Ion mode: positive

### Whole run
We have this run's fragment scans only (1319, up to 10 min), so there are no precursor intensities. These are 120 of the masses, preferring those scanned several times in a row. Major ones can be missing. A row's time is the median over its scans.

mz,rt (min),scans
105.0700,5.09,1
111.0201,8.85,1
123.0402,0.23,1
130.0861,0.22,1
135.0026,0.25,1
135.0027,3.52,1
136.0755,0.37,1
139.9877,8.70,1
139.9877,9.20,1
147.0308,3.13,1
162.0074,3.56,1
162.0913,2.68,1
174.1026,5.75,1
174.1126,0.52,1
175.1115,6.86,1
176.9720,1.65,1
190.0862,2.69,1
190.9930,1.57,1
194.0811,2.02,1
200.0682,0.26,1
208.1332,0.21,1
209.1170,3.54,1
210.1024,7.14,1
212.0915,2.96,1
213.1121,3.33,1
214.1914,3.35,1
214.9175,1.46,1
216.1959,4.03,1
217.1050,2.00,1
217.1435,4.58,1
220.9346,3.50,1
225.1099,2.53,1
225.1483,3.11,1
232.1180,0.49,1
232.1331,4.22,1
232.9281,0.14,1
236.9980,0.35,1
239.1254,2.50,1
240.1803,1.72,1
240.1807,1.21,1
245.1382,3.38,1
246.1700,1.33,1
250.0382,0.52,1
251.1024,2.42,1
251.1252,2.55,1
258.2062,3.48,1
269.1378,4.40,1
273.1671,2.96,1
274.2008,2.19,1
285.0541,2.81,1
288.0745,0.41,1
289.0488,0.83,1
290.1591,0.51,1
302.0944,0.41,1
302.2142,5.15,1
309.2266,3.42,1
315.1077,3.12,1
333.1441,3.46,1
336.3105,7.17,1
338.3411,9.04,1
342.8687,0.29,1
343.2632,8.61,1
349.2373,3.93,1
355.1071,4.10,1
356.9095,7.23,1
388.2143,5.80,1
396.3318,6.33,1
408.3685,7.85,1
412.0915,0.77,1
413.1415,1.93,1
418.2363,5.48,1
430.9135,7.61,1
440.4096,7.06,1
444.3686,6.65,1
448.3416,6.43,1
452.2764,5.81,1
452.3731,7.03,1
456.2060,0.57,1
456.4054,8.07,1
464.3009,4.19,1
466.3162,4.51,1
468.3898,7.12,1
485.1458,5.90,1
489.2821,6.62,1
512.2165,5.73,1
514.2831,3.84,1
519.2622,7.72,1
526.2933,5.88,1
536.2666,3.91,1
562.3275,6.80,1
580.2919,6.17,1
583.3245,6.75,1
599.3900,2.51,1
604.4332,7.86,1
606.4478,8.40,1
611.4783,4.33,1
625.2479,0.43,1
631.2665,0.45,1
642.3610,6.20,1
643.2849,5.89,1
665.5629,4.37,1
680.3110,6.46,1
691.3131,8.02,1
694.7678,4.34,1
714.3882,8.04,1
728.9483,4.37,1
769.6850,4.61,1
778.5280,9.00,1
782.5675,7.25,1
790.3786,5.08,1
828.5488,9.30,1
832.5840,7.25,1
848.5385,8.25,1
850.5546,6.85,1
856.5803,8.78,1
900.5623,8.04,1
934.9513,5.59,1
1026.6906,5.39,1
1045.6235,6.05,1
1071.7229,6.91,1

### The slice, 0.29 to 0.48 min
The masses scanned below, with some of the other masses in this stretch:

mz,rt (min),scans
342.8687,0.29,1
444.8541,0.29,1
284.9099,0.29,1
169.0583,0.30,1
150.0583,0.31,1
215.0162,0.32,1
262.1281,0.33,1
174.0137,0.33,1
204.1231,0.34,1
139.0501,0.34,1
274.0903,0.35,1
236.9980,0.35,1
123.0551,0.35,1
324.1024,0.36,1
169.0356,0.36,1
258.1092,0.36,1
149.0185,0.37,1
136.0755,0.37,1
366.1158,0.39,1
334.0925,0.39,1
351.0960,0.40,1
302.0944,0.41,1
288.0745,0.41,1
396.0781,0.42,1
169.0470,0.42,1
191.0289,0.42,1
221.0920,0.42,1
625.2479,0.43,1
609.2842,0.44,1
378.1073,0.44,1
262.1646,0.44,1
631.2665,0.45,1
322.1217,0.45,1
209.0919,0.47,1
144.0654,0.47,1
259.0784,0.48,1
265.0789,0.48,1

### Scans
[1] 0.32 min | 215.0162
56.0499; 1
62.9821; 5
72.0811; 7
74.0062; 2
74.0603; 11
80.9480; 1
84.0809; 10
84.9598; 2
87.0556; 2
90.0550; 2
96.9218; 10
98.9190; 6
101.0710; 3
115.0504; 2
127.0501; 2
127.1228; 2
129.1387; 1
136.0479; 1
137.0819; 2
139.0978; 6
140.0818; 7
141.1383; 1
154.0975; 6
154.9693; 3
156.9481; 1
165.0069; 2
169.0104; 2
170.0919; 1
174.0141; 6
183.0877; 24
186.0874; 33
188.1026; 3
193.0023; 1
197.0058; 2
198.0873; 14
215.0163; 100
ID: No annotation.

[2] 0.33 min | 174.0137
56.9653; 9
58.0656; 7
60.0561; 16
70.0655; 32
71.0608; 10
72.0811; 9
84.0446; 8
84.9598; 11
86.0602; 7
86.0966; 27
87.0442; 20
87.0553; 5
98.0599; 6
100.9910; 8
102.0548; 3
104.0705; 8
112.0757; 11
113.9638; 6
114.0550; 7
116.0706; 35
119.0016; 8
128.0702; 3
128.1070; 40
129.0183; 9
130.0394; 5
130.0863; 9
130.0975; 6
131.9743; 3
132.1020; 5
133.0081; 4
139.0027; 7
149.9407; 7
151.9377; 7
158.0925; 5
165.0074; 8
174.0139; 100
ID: Unknown.

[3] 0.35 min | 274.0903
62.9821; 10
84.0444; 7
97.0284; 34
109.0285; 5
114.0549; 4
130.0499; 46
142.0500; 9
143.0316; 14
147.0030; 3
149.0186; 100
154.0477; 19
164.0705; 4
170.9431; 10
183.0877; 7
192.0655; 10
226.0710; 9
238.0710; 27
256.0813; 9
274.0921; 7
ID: Ion formula probably C9H17NNaO7+. This scan alone may not settle the call.

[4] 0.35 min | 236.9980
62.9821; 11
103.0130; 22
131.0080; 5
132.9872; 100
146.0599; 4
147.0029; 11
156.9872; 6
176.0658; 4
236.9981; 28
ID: Tentative formulas, best first: C7H10O5PS+ 0.09.

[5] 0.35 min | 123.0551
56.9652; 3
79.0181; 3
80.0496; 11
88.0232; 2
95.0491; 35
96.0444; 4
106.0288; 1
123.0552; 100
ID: The ion is C6H7N2O+.

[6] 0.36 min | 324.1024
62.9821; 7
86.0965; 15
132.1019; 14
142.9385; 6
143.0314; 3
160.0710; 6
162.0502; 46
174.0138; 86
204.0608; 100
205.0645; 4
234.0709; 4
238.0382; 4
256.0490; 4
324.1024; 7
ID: Mass differences fit C6H10O5 to 162.0502. Small ions: 132.1019 C6H14NO2+, 86.0965 C5H12N+.

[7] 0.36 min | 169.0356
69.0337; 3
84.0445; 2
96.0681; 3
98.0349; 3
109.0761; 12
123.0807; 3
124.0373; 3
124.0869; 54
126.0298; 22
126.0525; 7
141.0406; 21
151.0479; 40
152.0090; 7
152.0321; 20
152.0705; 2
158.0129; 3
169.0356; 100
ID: [M+H]+ of C5H4N4O3, probably Uric acid, O=c1[nH]c(=O)c2[nH]c(O)nc2[nH]1.

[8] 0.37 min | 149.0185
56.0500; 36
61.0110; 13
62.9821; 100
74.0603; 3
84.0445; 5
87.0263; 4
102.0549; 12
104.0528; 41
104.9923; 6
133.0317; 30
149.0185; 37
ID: No confident match or formula.

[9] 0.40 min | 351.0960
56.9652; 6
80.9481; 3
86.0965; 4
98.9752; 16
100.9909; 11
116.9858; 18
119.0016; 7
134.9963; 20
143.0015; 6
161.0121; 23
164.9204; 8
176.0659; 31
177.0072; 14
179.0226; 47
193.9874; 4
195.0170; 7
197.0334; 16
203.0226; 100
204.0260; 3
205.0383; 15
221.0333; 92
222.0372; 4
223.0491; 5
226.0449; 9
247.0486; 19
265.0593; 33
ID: Likely calcium adduct ion: CaC12H23O9+.

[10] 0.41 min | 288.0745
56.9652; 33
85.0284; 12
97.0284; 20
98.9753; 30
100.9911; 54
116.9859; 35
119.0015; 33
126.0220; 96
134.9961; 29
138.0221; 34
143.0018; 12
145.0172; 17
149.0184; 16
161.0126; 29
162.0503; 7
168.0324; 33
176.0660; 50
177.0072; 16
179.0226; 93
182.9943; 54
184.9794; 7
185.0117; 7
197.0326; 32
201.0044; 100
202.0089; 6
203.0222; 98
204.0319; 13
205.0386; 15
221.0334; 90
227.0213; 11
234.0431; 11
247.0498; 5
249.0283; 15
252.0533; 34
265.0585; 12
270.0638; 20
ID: Likely calcium adduct ion: CaC8H16N4O5+.

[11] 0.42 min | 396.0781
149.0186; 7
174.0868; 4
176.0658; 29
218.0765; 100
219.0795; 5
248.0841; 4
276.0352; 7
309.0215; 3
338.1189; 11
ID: Tentative formulas, best first: C17H19ClN3O4S+ 0.46.

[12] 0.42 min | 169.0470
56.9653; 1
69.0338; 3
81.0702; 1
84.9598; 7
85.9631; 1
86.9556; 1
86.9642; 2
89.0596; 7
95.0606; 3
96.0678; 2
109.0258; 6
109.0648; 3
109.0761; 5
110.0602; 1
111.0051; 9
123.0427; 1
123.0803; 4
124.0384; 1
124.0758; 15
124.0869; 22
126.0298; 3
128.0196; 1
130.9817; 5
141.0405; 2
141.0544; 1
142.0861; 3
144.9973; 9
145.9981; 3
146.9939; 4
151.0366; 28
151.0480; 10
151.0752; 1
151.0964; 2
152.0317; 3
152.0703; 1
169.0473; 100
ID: Ion formula probably C6H10NaO4+.

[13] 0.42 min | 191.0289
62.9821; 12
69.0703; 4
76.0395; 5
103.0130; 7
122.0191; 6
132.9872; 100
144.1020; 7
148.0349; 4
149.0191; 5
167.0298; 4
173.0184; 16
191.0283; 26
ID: Likely inorganic or metal-containing ion.

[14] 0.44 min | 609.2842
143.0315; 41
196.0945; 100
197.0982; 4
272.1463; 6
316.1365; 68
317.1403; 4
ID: Ion formula probably C24H46N2NaO14+. Class: Carboxylic acids and derivatives.
Peak assignments: 143.0315: C4H8NaO4+; 196.0945: C8H15NNaO3+; 272.1463: C11H23NNaO5+; 316.1365: C12H23NNaO7+

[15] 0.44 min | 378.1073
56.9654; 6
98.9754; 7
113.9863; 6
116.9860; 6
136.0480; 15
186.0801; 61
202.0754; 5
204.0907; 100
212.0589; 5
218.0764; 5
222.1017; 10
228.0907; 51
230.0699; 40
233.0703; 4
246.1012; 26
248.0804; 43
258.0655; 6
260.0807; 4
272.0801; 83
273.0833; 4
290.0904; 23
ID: No annotation.

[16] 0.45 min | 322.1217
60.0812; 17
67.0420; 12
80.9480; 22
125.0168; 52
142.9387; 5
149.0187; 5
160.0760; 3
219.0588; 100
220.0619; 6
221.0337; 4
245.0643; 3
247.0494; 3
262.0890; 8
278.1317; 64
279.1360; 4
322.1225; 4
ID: Mass differences fit CO2 to 278.1317. Tentative formulas, best first: C15H20N3O3S+ 0.75. Top candidate: [M+H]+ of C15H19N3O3S. Under C15H20N3O3S+: peaks explained: 278.1317 C14H20N3OS+, 262.0890 C14H16NO2S+, 219.0588 C11H11N2OS+, 125.0168 C5H5N2S+, 60.0812 C3H10N+.

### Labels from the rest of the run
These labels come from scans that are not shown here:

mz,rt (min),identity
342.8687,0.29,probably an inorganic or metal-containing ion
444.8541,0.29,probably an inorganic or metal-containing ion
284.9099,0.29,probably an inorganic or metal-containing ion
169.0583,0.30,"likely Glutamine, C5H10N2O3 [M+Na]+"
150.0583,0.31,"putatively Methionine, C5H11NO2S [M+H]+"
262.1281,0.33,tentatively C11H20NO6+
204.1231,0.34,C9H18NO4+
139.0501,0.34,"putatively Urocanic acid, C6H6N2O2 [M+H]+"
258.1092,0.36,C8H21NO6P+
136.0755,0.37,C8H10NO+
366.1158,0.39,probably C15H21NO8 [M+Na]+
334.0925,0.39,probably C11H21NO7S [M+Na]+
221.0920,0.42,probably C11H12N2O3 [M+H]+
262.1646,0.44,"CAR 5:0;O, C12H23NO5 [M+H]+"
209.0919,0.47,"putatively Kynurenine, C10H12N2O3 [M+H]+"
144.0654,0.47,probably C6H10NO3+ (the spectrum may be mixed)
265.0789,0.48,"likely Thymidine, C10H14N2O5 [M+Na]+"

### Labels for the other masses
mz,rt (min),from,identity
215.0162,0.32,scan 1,unassigned
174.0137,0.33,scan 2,unassigned
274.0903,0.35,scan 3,tentatively C9H17NNaO7+
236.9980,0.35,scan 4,unassigned
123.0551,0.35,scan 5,probably C6H7N2O+
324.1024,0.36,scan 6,unassigned
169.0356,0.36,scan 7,"likely Uric acid, C5H4N4O3 [M+H]+"
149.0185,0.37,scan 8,unassigned
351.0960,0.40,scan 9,probably a calcium adduct ion
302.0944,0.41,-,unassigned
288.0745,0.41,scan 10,probably a calcium adduct ion
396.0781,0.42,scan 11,unassigned
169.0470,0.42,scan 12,tentatively C6H10NaO4+
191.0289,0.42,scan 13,probably an inorganic or metal-containing ion
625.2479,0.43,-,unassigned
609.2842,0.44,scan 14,tentatively C24H46N2NaO14+
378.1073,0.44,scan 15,unassigned
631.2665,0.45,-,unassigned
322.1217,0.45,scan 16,unassigned
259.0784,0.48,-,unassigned